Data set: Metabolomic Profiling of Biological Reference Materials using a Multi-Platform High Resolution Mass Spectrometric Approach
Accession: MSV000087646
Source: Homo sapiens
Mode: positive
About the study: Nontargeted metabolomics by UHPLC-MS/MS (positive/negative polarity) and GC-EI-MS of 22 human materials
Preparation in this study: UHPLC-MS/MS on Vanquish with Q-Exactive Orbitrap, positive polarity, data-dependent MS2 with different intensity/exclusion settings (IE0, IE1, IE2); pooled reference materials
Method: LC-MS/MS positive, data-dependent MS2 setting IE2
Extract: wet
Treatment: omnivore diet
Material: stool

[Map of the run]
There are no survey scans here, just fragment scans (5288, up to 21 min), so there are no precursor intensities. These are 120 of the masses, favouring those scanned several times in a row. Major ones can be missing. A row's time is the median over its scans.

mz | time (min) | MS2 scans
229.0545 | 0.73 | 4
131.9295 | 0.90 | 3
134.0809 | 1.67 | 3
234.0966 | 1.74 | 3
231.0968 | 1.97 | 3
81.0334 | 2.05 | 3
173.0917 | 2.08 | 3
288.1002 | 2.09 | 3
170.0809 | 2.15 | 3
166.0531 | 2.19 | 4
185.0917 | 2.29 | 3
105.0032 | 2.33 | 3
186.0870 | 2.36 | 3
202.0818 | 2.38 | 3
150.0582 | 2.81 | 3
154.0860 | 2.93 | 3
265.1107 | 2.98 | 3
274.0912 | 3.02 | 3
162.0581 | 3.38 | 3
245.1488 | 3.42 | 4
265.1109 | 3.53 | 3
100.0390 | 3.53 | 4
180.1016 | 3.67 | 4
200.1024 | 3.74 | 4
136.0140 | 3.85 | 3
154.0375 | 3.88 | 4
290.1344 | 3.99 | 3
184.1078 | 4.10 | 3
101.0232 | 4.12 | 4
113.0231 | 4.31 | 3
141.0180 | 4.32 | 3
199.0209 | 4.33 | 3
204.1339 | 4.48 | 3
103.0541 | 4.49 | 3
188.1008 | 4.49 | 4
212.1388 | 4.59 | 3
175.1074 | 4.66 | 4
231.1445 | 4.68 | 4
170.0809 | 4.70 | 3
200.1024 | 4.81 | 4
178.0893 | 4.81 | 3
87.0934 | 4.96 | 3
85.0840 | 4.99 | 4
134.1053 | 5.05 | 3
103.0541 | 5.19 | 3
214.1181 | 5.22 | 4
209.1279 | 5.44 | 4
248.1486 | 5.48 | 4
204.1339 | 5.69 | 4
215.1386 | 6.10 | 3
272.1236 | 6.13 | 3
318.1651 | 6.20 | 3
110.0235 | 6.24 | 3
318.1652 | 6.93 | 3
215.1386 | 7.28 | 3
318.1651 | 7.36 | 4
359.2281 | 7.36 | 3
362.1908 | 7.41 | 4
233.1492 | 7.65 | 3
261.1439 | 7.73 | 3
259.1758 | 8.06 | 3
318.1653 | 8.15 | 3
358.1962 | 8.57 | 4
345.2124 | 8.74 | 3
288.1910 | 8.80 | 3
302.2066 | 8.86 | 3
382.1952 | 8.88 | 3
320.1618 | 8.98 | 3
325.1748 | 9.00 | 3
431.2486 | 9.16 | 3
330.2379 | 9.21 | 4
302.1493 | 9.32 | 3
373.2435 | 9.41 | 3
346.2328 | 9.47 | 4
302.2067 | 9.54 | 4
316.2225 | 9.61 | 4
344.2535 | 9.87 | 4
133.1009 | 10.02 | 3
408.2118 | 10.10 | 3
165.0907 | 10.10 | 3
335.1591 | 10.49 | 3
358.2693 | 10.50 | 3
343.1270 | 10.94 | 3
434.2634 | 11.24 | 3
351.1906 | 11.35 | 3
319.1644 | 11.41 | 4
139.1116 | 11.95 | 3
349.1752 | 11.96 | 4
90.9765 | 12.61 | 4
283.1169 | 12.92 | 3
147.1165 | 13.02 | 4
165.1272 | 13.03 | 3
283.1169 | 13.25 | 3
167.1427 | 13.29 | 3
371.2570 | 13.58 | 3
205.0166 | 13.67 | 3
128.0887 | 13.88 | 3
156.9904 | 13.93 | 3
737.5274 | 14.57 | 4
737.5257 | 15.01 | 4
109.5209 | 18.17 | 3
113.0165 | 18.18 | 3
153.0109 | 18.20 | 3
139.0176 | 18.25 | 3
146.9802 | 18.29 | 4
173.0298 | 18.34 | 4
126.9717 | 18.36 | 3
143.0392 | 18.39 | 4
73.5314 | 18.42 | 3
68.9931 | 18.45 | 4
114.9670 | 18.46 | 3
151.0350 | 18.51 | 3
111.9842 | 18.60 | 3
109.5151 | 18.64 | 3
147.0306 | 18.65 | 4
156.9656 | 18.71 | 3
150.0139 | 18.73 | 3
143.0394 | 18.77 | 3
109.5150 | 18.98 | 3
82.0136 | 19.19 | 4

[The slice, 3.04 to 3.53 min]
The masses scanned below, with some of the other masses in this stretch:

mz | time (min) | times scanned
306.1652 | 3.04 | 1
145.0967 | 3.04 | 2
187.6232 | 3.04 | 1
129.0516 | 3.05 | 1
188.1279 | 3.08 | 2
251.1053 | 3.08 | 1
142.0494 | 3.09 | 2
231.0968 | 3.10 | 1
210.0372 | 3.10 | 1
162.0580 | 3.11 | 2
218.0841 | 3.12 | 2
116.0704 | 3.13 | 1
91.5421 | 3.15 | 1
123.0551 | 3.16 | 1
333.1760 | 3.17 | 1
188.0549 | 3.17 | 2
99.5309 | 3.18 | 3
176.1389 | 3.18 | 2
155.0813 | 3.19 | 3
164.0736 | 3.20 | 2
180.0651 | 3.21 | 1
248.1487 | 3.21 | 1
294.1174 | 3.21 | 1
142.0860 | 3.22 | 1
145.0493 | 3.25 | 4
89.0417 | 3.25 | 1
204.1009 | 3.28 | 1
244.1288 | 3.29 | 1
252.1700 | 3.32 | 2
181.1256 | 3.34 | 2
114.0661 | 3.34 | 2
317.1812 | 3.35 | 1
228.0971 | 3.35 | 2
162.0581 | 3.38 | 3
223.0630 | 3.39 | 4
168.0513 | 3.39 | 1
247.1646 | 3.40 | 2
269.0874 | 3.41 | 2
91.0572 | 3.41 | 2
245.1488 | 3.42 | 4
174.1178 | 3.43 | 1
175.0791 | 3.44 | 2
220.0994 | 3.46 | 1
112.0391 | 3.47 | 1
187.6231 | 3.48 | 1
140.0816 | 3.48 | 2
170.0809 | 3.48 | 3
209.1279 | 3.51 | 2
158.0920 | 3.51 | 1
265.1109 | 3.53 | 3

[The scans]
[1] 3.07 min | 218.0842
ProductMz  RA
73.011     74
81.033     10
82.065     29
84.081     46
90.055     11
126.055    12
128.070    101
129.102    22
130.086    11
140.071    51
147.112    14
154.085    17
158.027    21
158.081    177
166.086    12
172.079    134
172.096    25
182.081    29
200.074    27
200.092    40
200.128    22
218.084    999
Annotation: Likely formula C9H15NO3S ([M+H]+, ion C9H16NO3S+). Confidence 0.74. Likely class: Carboxylic acids and derivatives.
Assigned peaks: 218.084 precursor | 200.074 C9H14NO2S+ | 182.081 C9H12NO3+ | 172.096 C8H14NO3+ | 172.079 C8H14NOS+ | 166.086 C9H12NO2+ | 158.081 C7H12NO3+ | 158.027 C6H8NO2S+ | 154.085 C8H12NO2+ | 140.071 C7H10NO2+ | 130.086 C6H12NO2+ | 128.070 C6H10NO2+ | 126.055 C6H8NO2+ | 90.055 C3H8NO2+ | 84.081 C5H10N+ | 82.065 C5H8N+ | 81.033 C5H5O+ | 73.011 C3H5S+

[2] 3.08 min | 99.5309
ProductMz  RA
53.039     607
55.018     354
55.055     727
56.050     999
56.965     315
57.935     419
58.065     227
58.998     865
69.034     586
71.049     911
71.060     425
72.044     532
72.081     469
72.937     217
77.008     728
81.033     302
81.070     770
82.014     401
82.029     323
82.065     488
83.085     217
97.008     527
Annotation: No confident match or formula.

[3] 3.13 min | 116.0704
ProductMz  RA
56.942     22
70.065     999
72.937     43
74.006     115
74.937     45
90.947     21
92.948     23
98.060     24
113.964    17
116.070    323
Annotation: Ion formula C5H10NO2+; adduct and structure open. Confidence 1.00. Likely class: Carboxylic acids and derivatives. May be an in-source fragment.
Assigned peaks: 116.070 precursor | 70.065 C4H8N+

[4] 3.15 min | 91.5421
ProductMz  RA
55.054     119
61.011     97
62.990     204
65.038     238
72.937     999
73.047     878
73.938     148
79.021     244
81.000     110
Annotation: Unassigned.

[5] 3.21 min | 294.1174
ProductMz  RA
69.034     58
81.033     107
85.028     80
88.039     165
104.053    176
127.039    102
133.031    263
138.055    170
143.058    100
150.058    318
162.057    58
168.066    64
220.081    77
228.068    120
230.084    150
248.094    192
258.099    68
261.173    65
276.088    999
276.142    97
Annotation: Ion formula C11H20NO8+; adduct and structure open. A better scan would help confirm this. Much of the strong signal is not assigned to this ion.

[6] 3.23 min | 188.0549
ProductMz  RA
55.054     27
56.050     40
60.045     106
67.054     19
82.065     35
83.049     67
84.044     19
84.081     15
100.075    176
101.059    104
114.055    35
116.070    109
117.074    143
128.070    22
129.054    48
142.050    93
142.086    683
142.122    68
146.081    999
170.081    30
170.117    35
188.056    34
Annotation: Ion formula probably C7H10NO5+. Much of the strong signal is not assigned to this ion.

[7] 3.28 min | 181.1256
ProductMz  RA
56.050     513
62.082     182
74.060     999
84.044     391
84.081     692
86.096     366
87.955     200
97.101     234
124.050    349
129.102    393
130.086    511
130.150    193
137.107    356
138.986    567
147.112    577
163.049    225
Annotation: Not annotated.

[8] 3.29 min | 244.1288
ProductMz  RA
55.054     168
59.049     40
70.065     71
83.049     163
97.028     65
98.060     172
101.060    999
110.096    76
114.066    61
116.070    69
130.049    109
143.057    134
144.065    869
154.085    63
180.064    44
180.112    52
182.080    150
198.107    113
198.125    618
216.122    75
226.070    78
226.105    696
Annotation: [M+H]+ of C10H17N3O4; probably Pro-Gln, NC(=O)CCC(NC(=O)C1CCCN1)C(=O)O or a near isomer. Confidence 0.73. Likely class: Carboxylic acids and derivatives. A better scan would help confirm this.
Assigned peaks: 182.080 C9H12NO3+ | 180.112 C9H14N3O+ | 180.064 C9H10NO3+ | 154.085 C8H12NO2+ | 144.065 C6H10NO3+ | 130.049 C5H8NO3+ | 116.070 C5H10NO2+ | 114.066 C4H8N3O+ | 110.096 C7H12N+ | 101.060 C5H9O2+ | 98.060 C5H8NO+ | 97.028 C5H5O2+ | 83.049 C5H7O+ | 70.065 C4H8N+ | 59.049 C3H7O+ | 55.054 C4H7+

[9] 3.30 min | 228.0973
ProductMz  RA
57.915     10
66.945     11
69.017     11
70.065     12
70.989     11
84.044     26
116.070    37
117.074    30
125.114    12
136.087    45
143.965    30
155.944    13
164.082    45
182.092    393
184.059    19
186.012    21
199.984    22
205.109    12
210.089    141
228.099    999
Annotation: Neutral losses: CH2O2 to 182.092, CH2O2 + H2O to 164.082. By mass alone: 136.087 C7H10N3+, 116.070 C5H10NO2+, 84.044 C4H6NO+.

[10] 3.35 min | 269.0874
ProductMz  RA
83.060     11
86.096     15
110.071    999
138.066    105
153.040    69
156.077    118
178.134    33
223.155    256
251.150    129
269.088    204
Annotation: Likely formula C10H12N4O5 ([M+H]+, ion C10H13N4O5+). Confidence 0.86.
Assigned peaks: 269.088 precursor | 156.077 C6H10N3O2+ | 153.040 C5H5N4O2+ | 138.066 C6H8N3O+ | 110.071 C5H8N3+

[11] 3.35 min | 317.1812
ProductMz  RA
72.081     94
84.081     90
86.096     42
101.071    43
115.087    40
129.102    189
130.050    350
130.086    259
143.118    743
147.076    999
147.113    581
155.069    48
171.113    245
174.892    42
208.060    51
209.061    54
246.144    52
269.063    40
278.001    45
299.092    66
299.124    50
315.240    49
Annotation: Likely formula C13H24N4O5 ([M+H]+, ion C13H25N4O5+). Confidence 0.85.
Assigned peaks: 246.144 C10H20N3O4+ | 171.113 C8H15N2O2+ | 155.069 C8H11O3+ | 147.113 C6H15N2O2+ | 147.076 C5H11N2O3+ | 143.118 C7H15N2O+ | 130.086 C6H12NO2+ | 130.050 C5H8NO3+ | 129.102 C6H13N2O+ | 115.087 C5H11N2O+ | 101.071 C4H9N2O+ | 86.096 C5H12N+ | 84.081 C5H10N+ | 72.081 C4H10N+
Possible structures for C13H24N4O5 [M+H]+ (probability): Gly-Leu-Gln, CC(C)CC(NC(=O)CN)C(=O)NC(CCC(N)=O)C(=O)O, p=9% | Val-Ala-Gln, CC(NC(=O)C(N)C(C)C)C(=O)NC(CCC(N)=O)C(=O)O, p=8% | Ala-Val-Gln, CC(N)C(=O)NC(C(=O)NC(CCC(N)=O)C(=O)O)C(C)C, p=7% | Gly-Ile-Gln, CCC(C)C(NC(=O)CN)C(=O)NC(CCC(N)=O)C(=O)O, p=5% | something else, p=71%

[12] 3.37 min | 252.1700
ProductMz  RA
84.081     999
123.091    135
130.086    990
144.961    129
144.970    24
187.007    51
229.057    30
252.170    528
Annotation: Likely formula C13H22N3O2 ([M]+, ion C13H22N3O2+). Confidence 0.89. Likely class: Carboxylic acids and derivatives.
Assigned peaks: 252.170 precursor | 130.086 C6H12NO2+ | 123.091 C7H11N2+ | 84.081 C5H10N+
Possible structures for C13H22N3O2 [M]+ (probability): CN(C)c1cc[n+](CCCCC(N)C(=O)O)cc1 (in silico), p=20% | something else, p=80%

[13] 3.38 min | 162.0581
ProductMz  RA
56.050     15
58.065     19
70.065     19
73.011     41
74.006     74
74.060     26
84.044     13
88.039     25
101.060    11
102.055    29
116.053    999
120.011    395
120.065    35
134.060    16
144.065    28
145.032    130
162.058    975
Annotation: Tentatively S-allyl-L-cysteine, C=CCSCC(N)C(=O)O (C6H11NO2S, [M+H]+). Confidence 0.58. Likely class: Carboxylic acids and derivatives.
Assigned peaks: 162.058 precursor | 145.032 C6H9O2S+ | 120.011 C3H6NO2S+ | 116.053 C5H10NS+ | 74.006 C2H4NS+ | 73.011 C3H5S+
Possible structures for C6H11NO2S [M+H]+ (probability): S-allyl-L-cysteine, C=CCSCC(N)C(=O)O, p=58% | 6-methylthiomorpholine-3-carboxylic acid, CC1CNC(C(=O)O)CS1, p=5% | 5-methylthiomorpholine-3-carboxylic acid, CC1CSCC(C(=O)O)N1, p=3% | something else, p=34%

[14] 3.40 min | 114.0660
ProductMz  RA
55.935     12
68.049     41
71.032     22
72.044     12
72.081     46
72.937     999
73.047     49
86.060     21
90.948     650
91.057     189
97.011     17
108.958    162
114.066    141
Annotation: Ion formula C4H8N3O+; adduct and structure open. A better scan would help confirm this. Much of the strong signal is not assigned to this ion.

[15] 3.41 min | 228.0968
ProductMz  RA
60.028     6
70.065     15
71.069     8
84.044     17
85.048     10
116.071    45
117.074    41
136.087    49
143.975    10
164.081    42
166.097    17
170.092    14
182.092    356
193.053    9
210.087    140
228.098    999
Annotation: Likely formula C9H13N3O4 ([M+H]+, ion C9H14N3O4+). Confidence 0.80. Likely class: Carboxylic acids and derivatives.
Assigned peaks: 228.098 precursor | 210.087 C9H12N3O3+ | 182.092 C8H12N3O2+ | 166.097 C8H12N3O+ | 164.081 C8H10N3O+ | 136.087 C7H10N3+ | 116.071 C5H10NO2+ | 84.044 C4H6NO+ | 70.065 C4H8N+

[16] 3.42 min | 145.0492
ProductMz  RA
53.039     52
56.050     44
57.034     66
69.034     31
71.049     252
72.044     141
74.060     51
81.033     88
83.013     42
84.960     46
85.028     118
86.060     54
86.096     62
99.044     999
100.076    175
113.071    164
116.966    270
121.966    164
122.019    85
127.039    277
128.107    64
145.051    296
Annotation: Ion formula C6H9O4+; adduct and structure open. A better scan would help confirm this. Confidence 0.98.
Assigned peaks: 145.051 precursor | 127.039 C6H7O3+ | 99.044 C5H7O2+ | 85.028 C4H5O2+ | 83.013 C4H3O2+ | 81.033 C5H5O+ | 71.049 C4H7O+ | 57.034 C3H5O+ | 53.039 C4H5+

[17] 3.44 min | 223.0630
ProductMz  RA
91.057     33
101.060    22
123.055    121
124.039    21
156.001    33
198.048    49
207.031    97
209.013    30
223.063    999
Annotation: Likely siloxane background ion. A better scan would help confirm this. Confidence 0.93.

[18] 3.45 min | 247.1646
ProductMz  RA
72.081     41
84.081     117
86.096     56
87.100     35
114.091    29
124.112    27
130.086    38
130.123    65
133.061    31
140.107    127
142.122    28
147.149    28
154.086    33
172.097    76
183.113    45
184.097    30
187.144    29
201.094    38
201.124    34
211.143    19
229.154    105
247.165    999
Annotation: Tentatively CC(=O)NC(CCCCNCC(C)O)C(=O)O or a related isomer (C11H22N2O4, [M+H]+). Confidence 0.57. Likely class: Carboxylic acids and derivatives.
Assigned peaks: 247.165 precursor | 229.154 C11H21N2O3+ | 211.143 C11H19N2O2+ | 201.124 C9H17N2O3+ | 187.144 C9H19N2O2+ | 184.097 C9H14NO3+ | 183.113 C9H15N2O2+ | 172.097 C8H14NO3+ | 154.086 C8H12NO2+ | 147.149 C7H19N2O+ | 142.122 C8H16NO+ | 140.107 C8H14NO+ | 133.061 C4H9N2O3+ | 130.123 C7H16NO+ | 130.086 C6H12NO2+ | 124.112 C8H14N+ | 114.091 C6H12NO+ | 86.096 C5H12N+ | 84.081 C5H10N+ | 72.081 C4H10N+

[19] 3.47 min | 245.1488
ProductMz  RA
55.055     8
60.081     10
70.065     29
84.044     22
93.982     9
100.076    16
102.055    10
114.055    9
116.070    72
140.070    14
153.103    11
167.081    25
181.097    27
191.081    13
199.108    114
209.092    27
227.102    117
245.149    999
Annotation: Ion formula probably C11H21N2O4+. Confidence 0.59.
Assigned peaks: 245.149 precursor | 199.108 C9H15N2O3+ | 181.097 C9H13N2O2+ | 167.081 C8H11N2O2+ | 153.103 C8H13N2O+ | 140.070 C7H10NO2+ | 116.070 C5H10NO2+ | 114.055 C5H8NO2+ | 102.055 C4H8NO2+ | 100.076 C5H10NO+ | 84.044 C4H6NO+ | 70.065 C4H8N+ | 60.081 C3H10N+ | 55.055 C4H7+

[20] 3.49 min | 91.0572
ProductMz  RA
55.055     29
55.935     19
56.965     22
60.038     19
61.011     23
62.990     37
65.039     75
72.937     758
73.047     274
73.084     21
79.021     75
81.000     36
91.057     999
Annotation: Neutral losses: H2O to 73.047.

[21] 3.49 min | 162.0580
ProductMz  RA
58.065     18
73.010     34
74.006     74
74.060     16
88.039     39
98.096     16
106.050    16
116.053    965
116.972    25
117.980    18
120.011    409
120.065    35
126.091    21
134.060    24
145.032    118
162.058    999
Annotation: Tentatively S-allyl-L-cysteine, C=CCSCC(N)C(=O)O (C6H11NO2S, [M+H]+). Confidence 0.58. Likely class: Carboxylic acids and derivatives.
Assigned peaks: 162.058 precursor | 145.032 C6H9O2S+ | 120.011 C3H6NO2S+ | 116.053 C5H10NS+ | 74.006 C2H4NS+
Possible structures for C6H11NO2S [M+H]+ (probability): S-allyl-L-cysteine, C=CCSCC(N)C(=O)O, p=58% | 6-methylthiomorpholine-3-carboxylic acid, CC1CNC(C(=O)O)CS1, p=5% | 5-methylthiomorpholine-3-carboxylic acid, CC1CSCC(C(=O)O)N1, p=3% | something else, p=34%

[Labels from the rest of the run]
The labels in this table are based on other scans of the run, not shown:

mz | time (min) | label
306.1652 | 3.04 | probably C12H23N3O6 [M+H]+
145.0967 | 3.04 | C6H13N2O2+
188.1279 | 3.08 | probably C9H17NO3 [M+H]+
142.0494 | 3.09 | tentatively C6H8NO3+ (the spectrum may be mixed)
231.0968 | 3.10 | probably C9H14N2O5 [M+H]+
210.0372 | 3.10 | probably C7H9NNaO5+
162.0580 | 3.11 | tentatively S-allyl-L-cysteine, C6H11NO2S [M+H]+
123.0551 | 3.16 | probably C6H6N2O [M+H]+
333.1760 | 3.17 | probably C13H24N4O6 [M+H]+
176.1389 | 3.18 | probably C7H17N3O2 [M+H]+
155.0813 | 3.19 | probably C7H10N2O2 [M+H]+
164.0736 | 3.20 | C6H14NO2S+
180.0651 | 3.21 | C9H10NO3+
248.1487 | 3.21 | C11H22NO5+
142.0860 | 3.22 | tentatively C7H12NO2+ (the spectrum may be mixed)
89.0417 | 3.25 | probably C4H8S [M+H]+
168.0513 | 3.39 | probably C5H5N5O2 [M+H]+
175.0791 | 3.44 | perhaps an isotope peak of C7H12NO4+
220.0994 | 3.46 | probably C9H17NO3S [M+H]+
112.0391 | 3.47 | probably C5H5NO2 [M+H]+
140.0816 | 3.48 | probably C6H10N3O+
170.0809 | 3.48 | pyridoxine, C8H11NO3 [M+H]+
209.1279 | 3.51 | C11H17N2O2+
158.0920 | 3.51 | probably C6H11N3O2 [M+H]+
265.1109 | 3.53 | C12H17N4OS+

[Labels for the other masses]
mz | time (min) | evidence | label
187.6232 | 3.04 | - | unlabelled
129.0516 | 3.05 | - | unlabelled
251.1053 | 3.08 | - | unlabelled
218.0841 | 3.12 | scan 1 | probably C9H15NO3S [M+H]+
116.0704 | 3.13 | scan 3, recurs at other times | C5H10NO2+ (perhaps background, or a peak's tail)
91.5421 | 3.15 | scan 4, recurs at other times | unlabelled (perhaps background, or a peak's tail)
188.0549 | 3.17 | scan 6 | tentatively C7H10NO5+ (the spectrum may be mixed)
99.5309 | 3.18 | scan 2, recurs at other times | unlabelled (perhaps background, or a peak's tail)
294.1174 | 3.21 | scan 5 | probably C11H20NO8+ (the spectrum may be mixed)
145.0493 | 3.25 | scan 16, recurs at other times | probably C6H9O4+ (perhaps background, or a peak's tail)
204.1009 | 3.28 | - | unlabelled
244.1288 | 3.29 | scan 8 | likely Pro-Gln or an isomer, C10H17N3O4 [M+H]+
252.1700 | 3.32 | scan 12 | probably C13H22N3O2 [M]+
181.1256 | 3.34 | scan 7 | unlabelled
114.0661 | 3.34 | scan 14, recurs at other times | probably C4H8N3O+ (the spectrum may be mixed) (perhaps background, or a peak's tail)
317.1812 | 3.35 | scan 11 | probably C13H24N4O5 [M+H]+
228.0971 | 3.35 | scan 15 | probably C9H13N3O4 [M+H]+
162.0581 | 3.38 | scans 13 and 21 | tentatively S-allyl-L-cysteine, C6H11NO2S [M+H]+
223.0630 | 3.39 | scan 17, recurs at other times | probably a siloxane background ion (perhaps background, or a peak's tail)
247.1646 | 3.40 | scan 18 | tentatively CC(=O)NC(CCCCNCC(C)O)C(=O)O or an isomer, C11H22N2O4 [M+H]+
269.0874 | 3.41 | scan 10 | probably C10H12N4O5 [M+H]+
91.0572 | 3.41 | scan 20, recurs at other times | unlabelled (perhaps background, or a peak's tail)
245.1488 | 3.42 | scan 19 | tentatively C11H21N2O4+
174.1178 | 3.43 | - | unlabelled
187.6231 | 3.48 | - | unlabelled